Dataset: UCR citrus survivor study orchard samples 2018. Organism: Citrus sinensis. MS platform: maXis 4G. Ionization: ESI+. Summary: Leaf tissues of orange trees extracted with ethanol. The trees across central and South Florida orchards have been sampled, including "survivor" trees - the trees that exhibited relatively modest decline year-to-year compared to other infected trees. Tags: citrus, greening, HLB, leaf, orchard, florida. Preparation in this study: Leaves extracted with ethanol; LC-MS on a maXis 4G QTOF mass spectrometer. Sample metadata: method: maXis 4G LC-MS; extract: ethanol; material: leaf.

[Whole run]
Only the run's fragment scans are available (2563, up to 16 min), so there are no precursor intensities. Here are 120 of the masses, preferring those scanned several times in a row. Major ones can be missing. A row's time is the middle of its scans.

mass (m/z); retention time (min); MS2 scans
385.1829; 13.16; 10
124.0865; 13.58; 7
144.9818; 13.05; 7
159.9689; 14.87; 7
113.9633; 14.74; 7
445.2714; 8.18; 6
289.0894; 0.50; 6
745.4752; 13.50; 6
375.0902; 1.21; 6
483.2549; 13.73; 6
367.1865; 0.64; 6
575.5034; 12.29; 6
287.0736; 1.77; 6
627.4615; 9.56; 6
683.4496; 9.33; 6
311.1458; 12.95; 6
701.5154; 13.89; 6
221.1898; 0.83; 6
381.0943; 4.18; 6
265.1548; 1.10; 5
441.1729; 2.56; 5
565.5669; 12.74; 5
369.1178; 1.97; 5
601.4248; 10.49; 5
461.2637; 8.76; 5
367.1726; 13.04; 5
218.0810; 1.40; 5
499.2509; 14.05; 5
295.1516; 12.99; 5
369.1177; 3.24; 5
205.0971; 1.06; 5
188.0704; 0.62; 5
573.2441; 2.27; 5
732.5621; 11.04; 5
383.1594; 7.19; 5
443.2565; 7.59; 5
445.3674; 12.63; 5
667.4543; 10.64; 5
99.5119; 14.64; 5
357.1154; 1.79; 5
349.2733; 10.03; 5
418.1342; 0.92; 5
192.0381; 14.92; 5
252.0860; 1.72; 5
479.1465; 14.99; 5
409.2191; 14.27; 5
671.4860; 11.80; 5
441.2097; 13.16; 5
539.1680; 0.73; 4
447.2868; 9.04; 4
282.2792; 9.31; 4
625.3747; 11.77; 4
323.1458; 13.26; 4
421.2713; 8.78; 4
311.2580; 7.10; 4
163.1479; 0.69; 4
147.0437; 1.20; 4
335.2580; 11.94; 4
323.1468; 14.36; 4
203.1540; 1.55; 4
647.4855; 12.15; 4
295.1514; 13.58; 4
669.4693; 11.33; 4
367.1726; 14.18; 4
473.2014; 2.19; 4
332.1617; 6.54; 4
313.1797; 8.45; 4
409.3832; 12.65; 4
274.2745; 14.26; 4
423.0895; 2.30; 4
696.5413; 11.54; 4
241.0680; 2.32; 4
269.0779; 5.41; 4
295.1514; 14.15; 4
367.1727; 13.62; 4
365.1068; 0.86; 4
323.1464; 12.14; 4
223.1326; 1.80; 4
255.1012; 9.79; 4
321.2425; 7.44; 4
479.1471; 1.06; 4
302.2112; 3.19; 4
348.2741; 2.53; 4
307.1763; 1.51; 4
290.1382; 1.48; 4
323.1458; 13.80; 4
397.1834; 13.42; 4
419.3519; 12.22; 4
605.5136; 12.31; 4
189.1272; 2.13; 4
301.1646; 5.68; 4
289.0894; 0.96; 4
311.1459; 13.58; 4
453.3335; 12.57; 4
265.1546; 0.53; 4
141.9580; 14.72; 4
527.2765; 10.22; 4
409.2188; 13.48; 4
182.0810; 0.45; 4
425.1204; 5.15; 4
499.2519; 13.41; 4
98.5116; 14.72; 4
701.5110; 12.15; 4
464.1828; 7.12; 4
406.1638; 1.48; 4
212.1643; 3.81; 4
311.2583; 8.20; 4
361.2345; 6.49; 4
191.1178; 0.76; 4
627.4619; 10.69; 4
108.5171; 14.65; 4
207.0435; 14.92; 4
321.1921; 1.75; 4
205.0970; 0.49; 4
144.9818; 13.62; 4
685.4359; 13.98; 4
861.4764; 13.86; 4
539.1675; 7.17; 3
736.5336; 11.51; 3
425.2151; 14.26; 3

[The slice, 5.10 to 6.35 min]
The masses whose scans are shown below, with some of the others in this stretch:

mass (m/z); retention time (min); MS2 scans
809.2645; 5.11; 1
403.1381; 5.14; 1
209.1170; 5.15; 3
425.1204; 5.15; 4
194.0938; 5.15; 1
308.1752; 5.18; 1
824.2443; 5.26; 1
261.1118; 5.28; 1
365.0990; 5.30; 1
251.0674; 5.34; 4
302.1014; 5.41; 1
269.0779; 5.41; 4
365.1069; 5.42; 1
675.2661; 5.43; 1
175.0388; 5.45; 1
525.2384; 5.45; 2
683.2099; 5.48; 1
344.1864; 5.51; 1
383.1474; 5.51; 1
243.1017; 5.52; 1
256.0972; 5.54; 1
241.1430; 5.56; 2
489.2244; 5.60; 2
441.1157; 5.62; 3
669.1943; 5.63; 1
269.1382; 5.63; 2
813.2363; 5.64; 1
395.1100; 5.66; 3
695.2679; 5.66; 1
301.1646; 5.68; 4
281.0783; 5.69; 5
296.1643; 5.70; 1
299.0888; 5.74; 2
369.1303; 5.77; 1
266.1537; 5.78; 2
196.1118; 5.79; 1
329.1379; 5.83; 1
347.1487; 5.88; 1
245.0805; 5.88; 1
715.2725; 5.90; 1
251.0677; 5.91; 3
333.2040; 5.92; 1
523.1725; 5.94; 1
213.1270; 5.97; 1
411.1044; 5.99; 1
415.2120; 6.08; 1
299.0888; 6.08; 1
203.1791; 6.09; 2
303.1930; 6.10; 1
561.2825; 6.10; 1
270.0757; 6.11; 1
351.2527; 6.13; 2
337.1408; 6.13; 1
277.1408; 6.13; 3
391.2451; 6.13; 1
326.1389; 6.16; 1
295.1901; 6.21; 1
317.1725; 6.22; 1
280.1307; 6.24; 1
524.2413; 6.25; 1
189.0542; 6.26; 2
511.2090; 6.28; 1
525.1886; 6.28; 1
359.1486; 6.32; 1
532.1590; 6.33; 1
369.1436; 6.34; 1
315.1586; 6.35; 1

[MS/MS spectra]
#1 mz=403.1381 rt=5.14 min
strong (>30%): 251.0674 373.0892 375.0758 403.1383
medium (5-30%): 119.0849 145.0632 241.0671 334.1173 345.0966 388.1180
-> Best ion formula, uncertain: C21H23O8+.

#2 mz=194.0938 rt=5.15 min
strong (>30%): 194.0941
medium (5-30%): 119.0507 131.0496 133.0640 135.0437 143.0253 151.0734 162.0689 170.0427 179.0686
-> Not annotated.

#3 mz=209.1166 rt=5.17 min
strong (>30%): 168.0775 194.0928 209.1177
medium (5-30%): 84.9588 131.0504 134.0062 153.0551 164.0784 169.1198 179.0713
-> Composition C12H17O3+; not identified further. This scan alone may not settle the call.
Chance of each structure for C12H16O3 [M+H]+:
  30% Elemicin, C=CCc1cc(OC)c(OC)c(OC)c1
  12% Isoelemicin, CC=Cc1cc(OC)c(OC)c(OC)c1
  10% alpha-Asarone, CC=Cc1cc(OC)c(OC)cc1OC
  9% gamma-Asarone, C=CCc1cc(OC)c(OC)cc1OC
  3% 2-Allyl-5-ethoxy-4-methoxyphenol, C=CCc1cc(OC)c(OCC)cc1O
  36% something else
Assigned peaks:
  m/z 168.0775 C9H12O3+•
  m/z 194.0928 C11H14O3+•
  m/z 209.1177 C12H17O3+ precursor

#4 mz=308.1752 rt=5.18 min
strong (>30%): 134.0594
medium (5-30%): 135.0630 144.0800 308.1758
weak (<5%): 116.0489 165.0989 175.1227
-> [M+H]+ of C19H21N3O, probably Evodiamide, CNc1ccccc1C(=O)N(C)CCc1c[nH]c2ccccc12.
Chance of each structure for C19H21N3O [M+H]+:
  74% Evodiamide, CNc1ccccc1C(=O)N(C)CCc1c[nH]c2ccccc12
  26% something else
Assigned peaks:
  m/z 116.0489 C8H6N+ (*c1c[nH]c2ccccc12)
  m/z 134.0594 C8H8NO+ (*C(=O)c1ccccc1NC)
  m/z 144.0800 C10H10N+ (*CCc1c[nH]c2ccccc12)
  m/z 308.1758 C19H22N3O+ precursor

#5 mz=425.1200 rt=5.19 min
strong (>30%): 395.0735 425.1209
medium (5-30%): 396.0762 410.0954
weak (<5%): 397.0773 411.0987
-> [M+Na]+ of C21H22O8, probably Nobiletin, COc1ccc(-c2cc(=O)c3c(OC)c(OC)c(OC)c(OC)c3o2)cc1OC.
Chance of each structure for C21H22O8 [M+Na]+:
  72% Nobiletin, COc1ccc(-c2cc(=O)c3c(OC)c(OC)c(OC)c(OC)c3o2)cc1OC
  28% something else
Assigned peaks:
  m/z 395.0735 C19H16NaO8+ (C2H6 lost)
  m/z 410.0954 C20H19NaO8+•
  m/z 425.1209 C21H22NaO8+ precursor

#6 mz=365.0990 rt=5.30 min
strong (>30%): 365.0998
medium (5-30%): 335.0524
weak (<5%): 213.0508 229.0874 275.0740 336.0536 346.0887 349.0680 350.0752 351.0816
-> [M+Na]+ of C19H18O6; a weak lead is 6-Demethoxytangeretin, COc1ccc(-c2cc(=O)c3c(OC)cc(OC)c(OC)c3o2)cc1 or something close to it. Likely class: Flavonoids.
Assigned peaks:
  m/z 213.0508 C11H10NaO3+ (C8H8O3 lost)
  m/z 335.0524 C17H12NaO6+ (C2H6 lost)
  m/z 349.0680 C18H14NaO6+ (CH4 lost)
  m/z 350.0752 C18H15NaO6+•
  m/z 351.0816 C18H16NaO6+ (CH2 lost)
  m/z 365.0998 C19H18NaO6+ precursor

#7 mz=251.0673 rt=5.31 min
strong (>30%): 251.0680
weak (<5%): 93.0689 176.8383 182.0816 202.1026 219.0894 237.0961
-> Best ion formula, uncertain: C14H12NaO3+. Possibly formed in the source.

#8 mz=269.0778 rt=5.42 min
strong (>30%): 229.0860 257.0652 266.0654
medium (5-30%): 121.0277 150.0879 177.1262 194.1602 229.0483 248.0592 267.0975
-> Best ion formula, uncertain: C14H14NaO4+. This scan alone may not settle the call. Much of the strong signal is not assigned to this ion.

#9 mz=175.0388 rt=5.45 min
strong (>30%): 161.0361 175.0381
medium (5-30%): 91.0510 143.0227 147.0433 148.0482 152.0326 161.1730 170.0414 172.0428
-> Best ion formula, uncertain: C10H7O3+.

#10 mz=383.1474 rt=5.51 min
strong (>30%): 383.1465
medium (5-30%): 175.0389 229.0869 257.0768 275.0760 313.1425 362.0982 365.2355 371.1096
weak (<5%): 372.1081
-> Best ion formula, uncertain: C20H24NaO6+. This scan alone may not settle the call.

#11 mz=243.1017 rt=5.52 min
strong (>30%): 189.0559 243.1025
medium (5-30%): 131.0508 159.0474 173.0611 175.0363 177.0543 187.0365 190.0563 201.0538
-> Mass differences fit C3H6 to 201.0538.

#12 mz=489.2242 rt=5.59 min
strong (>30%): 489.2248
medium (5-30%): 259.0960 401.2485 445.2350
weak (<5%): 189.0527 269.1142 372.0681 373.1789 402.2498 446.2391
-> C28H34NaO6+; most likely C28H34O6 as [M+Na]+. No structure assigned. This scan alone may not settle the call.
Assigned peaks:
  m/z 259.0960 C15H15O4+
  m/z 269.1142 C15H18NaO3+
  m/z 373.1789 C25H25O3+
  m/z 445.2350 C27H34NaO4+ (CO2 lost)
  m/z 489.2248 C28H34NaO6+ precursor

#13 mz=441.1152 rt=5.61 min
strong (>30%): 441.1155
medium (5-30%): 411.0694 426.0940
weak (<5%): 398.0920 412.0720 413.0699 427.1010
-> Best ion formula, uncertain: C21H22NaO9+. This scan alone may not settle the call.

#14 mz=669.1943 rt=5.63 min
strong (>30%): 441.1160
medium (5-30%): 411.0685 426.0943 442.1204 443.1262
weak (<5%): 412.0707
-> Best ion formula, uncertain: C34H33N6O5S2+. This scan alone may not settle the call.

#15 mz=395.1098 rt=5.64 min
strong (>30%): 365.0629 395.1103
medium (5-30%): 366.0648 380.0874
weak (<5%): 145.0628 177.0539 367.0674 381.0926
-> [M+Na]+ of C20H20O7; probably Tangeritin, COc1ccc(-c2cc(=O)c3c(OC)c(OC)c(OC)c(OC)c3o2)cc1 or a near isomer.
Chance of each structure for C20H20O7 [M+Na]+:
  40% Tangeritin, COc1ccc(-c2cc(=O)c3c(OC)c(OC)c(OC)c(OC)c3o2)cc1
  5% 5,6,7,8-tetramethoxy-2-(2-methoxyphenyl)chromen-4-one, COc1ccccc1-c1cc(=O)c2c(OC)c(OC)c(OC)c(OC)c2o1
  4% Sinensetin, COc1ccc(-c2cc(=O)c3c(OC)c(OC)c(OC)cc3o2)cc1OC
  51% something else
Assigned peaks:
  m/z 365.0629 C18H14NaO7+ (C2H6 lost)
  m/z 395.1103 C20H20NaO7+ precursor

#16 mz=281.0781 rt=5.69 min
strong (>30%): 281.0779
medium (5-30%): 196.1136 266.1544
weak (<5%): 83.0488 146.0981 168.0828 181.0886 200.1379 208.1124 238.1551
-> Best ion formula, uncertain: C15H14NaO4+. This scan alone may not settle the call.

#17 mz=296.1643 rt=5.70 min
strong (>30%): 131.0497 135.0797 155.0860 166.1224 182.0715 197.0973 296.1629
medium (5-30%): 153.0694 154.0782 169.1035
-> C19H22NO2+; most likely C19H21NO2 as [M+H]+. No structure assigned.

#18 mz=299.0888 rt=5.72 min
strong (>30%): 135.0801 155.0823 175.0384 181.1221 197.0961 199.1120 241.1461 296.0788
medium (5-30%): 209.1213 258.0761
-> Best ion formula, uncertain: C15H16NaO5+.

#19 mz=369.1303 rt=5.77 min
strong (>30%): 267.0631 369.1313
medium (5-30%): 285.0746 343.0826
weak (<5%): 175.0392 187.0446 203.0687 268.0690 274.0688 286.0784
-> C19H22NaO6+; most likely C19H22O6 as [M+Na]+. No structure assigned.
Chance of each structure for C19H22O6 [M+Na]+:
  8% CCC(C)C(=O)OC1c2c(ccc3ccc(=O)oc23)OC(C)(C)C1O
  4% CC(C)CC(=O)OC1c2c(ccc3ccc(=O)oc23)OC(C)(C)C1O
  4% CCC(C)C(=O)OC1C(O)c2c(ccc3ccc(=O)oc23)OC1(C)C
  84% something else
Assigned peaks:
  m/z 175.0392 C10H7O3+ (C9H15NaO3 lost)
  m/z 203.0687 C12H11O3+ (C7H11NaO3 lost)
  m/z 285.0746 C16H13O5+
  m/z 369.1313 C19H22NaO6+ precursor

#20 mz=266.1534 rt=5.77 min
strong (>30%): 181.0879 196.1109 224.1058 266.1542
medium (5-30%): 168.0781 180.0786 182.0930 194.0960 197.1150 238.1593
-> C18H20NO+; most likely C18H19NO as [M+H]+. No structure assigned. This scan alone may not settle the call.
Assigned peaks:
  m/z 181.0879 C13H11N+•
  m/z 194.0960 C14H12N+ (C4H8O lost)
  m/z 196.1109 C14H14N+ (C4H6O lost)
  m/z 224.1058 C15H14NO+ (C3H6 lost)
  m/z 238.1593 C17H20N+ (CO lost)
  m/z 266.1542 C18H20NO+ precursor

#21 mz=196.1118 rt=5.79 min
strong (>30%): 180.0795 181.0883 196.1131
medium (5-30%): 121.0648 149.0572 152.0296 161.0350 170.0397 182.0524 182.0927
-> Ranked ion formulas (unconfirmed): C14H14N+, score 0.82.

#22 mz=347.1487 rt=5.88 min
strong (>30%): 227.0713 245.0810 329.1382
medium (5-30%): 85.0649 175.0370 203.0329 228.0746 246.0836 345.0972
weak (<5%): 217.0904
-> Best ion formula, uncertain: C19H23O6+. Another ion of the same compound would help confirm this.
Assigned peaks:
  m/z 85.0649 C5H9O+
  m/z 203.0329 C11H7O4+ (C8H16O2 lost)
  m/z 245.0810 C14H13O4+ (C5H10O2 lost)
  m/z 329.1382 C19H21O5+ (H2O lost)

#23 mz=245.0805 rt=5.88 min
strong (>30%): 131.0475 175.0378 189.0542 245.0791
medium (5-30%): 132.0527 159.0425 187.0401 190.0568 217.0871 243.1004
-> Composition C14H13O4+; not identified further. This scan alone may not settle the call.
Assigned peaks:
  m/z 159.0425 C10H7O2+ (C4H6O2 lost)
  m/z 175.0378 C10H7O3+ (C4H6O lost)
  m/z 189.0542 C11H9O3+ (C3H4O lost)
  m/z 245.0791 C14H13O4+ precursor

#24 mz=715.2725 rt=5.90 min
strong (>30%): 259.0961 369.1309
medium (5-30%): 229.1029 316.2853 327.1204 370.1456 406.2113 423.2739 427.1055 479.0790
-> Best ion formula, uncertain: C38H44NaO12+. This scan alone may not settle the call.
Chance of each structure for C38H44O12 [M+Na]+:
  24% Torreyanic acid, CCCCCC1OC2C3=C(C(=O)C4(CC=C(C)C(=O)O)OC4C3=O)C1C1C(CCCCC)OC=C3C(=O)C4OC4(CC=C(C)C(=O)O)C(=O)C321
  3% CCCCCC1OC2C3=C(C(=O)C4(CC=C(C)C(=O)O)OC4C3=O)C1C13C(=O)C4(CC=C(C)C(=O)O)OC4C(=O)C1=COC(CCCCC)C23
  3% CCCCCC1OC2C3=C(C(=O)C4(CC=C(C)C(=O)O)OC4C3=O)C1C1C(CCCCC)OC=C3C(=O)C4(CC=C(C)C(=O)O)OC4C(=O)C321
  70% something else
Assigned peaks:
  m/z 229.1029 C9H18NaO5+
  m/z 259.0961 C15H15O4+

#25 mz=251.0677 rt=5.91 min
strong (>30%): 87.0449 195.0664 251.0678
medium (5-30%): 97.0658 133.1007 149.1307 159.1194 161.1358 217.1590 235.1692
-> No confident match or formula.

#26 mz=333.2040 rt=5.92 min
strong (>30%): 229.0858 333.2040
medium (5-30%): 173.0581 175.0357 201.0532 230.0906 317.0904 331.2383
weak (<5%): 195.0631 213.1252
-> Best ion formula, uncertain: C18H30NaO4+. This scan alone may not settle the call.

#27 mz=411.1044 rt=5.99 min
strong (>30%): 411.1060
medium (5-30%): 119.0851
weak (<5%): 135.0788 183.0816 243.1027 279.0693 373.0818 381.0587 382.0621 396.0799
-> Best ion formula, uncertain: C20H20NaO8+. This scan alone may not settle the call.
Assigned peaks:
  m/z 119.0851 C9H11+
  m/z 396.0799 C19H17NaO8+•
  m/z 411.1060 C20H20NaO8+ precursor

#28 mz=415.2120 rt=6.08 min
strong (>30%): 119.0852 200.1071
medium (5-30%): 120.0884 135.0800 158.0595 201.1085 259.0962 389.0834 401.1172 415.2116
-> [M+H]+ of C24H30O6; a weak lead is Dimethyldibenzylidene sorbitol, Cc1ccc(C2OC3COC(c4ccc(C)c(C)c4)OC3C(C(O)CO)O2)cc1C or something close to it.
Chance of each structure for C24H30O6 [M+H]+:
  13% Dimethyldibenzylidene sorbitol, Cc1ccc(C2OC3COC(c4ccc(C)c(C)c4)OC3C(C(O)CO)O2)cc1C
  3% CCc1ccc(C2OC3COC(c4ccc(CC)cc4)OC3C(C(O)CO)O2)cc1
  3% Cc1ccc(C2OCC(C(O)C(O)C3COC(c4ccc(C)c(C)c4)O3)O2)cc1C
  81% something else
Assigned peaks:
  m/z 119.0852 C9H11+
  m/z 135.0800 C9H11O+
  m/z 259.0962 C15H15O4+ (C9H16O2 lost)
  m/z 415.2116 C24H31O6+ precursor

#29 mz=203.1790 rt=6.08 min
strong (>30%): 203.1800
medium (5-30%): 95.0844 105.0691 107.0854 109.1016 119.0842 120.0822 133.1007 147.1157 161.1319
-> Mass differences fit C3H6 to 161.1319, C4H8 to 147.1157. Low-mass fragments fit 161.1319 C12H17+, 147.1157 C11H15+, 133.1007 C10H13+, 107.0854 C8H11+, 105.0691 C8H9+, 95.0844 C7H11+.

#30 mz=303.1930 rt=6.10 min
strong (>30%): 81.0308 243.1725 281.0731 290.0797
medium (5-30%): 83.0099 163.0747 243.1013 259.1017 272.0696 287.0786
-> Not annotated.

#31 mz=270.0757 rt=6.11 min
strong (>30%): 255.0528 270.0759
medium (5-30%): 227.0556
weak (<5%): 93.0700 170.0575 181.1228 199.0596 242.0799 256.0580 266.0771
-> Best ion formula, uncertain: C15H12NO4+. This scan alone may not settle the call.
Assigned peaks:
  m/z 242.0799 C14H12NO3+ (CO lost)
  m/z 255.0528 C14H9NO4+•
  m/z 270.0759 C15H12NO4+ precursor

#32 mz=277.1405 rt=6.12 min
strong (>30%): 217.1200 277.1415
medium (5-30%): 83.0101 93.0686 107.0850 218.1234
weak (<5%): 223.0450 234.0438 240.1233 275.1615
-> Best ion formula, uncertain: C14H22NaO4+. This scan alone may not settle the call.
Chance of each structure for C14H22O4 [M+Na]+:
  4% CCC1(C)CC(OC(C)=O)C=C(C)C1C(=O)OC
  3% [(2E,6E)-8-acetyloxy-3,7-dimethylocta-2,6-dienyl] acetate, CC(=O)OCC=C(C)CCC=C(C)COC(C)=O
  3% CC(=O)OCC1C(C)C=CC(C)C1COC(C)=O
  90% something else
Assigned peaks:
  m/z 83.0101 C2H4NaO2+ (C12H18O2 lost)
  m/z 93.0686 C7H9+ (C7H13NaO4 lost)
  m/z 107.0850 C8H11+ (C6H11NaO4 lost)
  m/z 217.1200 C12H18NaO2+ (C2H4O2 lost)
  m/z 277.1415 C14H22NaO4+ precursor

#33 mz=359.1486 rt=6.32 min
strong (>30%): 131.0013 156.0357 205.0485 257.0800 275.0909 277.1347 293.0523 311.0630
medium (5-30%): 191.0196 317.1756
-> C20H23O6+; most likely C20H22O6 as [M+H]+. No structure assigned.

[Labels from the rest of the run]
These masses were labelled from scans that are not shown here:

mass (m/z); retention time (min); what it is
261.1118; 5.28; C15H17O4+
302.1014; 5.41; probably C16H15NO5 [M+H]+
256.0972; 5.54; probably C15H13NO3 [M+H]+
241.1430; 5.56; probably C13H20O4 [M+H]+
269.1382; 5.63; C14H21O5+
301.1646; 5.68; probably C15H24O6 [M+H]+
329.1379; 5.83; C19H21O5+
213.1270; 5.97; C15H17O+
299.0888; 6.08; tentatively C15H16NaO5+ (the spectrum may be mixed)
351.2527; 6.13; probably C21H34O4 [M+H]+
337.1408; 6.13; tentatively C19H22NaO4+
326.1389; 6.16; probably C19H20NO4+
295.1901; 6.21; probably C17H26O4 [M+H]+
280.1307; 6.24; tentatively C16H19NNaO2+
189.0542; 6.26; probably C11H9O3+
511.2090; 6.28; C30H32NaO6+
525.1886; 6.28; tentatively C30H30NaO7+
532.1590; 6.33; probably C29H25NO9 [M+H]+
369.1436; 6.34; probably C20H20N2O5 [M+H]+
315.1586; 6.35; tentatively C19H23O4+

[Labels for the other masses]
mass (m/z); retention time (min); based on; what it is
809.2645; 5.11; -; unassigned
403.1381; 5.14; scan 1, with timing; probably [M+H]+ of the molecule that gives 425.1204 (likely Nobiletin)
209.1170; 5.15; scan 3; probably C12H17O3+
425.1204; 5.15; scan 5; likely Nobiletin, C21H22O8 [M+Na]+
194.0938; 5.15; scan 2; unassigned
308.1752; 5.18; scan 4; likely Evodiamide, C19H21N3O [M+H]+
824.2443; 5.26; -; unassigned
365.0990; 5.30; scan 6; tentatively 6-Demethoxytangeretin or an isomer, C19H18O6 [M+Na]+
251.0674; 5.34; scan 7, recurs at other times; tentatively C14H12NaO3+ (perhaps background, or a peak's tail)
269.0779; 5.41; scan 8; tentatively C14H14NaO4+ (the spectrum may be mixed)
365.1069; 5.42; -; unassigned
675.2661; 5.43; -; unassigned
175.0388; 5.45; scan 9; tentatively C10H7O3+
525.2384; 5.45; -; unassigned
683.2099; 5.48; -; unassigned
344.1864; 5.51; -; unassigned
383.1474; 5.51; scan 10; tentatively C20H24NaO6+
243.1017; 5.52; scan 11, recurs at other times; unassigned (perhaps background, or a peak's tail)
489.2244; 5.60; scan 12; probably C28H34O6 [M+Na]+
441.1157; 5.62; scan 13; tentatively C21H22NaO9+
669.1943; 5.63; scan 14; tentatively C34H33N6O5S2+
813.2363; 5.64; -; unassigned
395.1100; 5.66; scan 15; likely Tangeritin or an isomer, C20H20O7 [M+Na]+
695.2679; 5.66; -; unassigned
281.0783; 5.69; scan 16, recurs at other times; tentatively C15H14NaO4+ (perhaps background, or a peak's tail)
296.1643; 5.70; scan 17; probably C19H21NO2 [M+H]+
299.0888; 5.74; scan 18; tentatively C15H16NaO5+
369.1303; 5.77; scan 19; probably C19H22O6 [M+Na]+
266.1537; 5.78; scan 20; probably C18H19NO [M+H]+
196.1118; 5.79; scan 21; unassigned
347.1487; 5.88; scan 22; tentatively C19H23O6+
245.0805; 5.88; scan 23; probably C14H13O4+
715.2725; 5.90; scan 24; tentatively C38H44NaO12+
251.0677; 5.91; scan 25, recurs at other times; unassigned (perhaps background, or a peak's tail)
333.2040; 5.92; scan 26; tentatively C18H30NaO4+
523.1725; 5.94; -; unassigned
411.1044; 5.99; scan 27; tentatively C20H20NaO8+
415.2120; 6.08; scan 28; tentatively Dimethyldibenzylidene sorbitol or an isomer, C24H30O6 [M+H]+
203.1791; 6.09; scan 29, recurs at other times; unassigned (perhaps background, or a peak's tail)
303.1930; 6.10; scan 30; unassigned
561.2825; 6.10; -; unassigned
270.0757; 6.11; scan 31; tentatively C15H12NO4+
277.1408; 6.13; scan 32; tentatively C14H22NaO4+
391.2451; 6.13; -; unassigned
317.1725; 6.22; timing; probably [M+Na]+ of the molecule that gives 295.1901 (C17H26O4)
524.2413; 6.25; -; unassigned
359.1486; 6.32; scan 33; probably C20H22O6 [M+H]+

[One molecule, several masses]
- At 5.15 min, 2 masses probably come from one molecule, likely Nobiletin (C21H22O8): 425.1204 [M+Na]+ and 403.1381 [M+H]+.
- At 6.21 min, 2 masses probably come from one molecule, C17H26O4: 295.1901 [M+H]+ and 317.1725 [M+Na]+.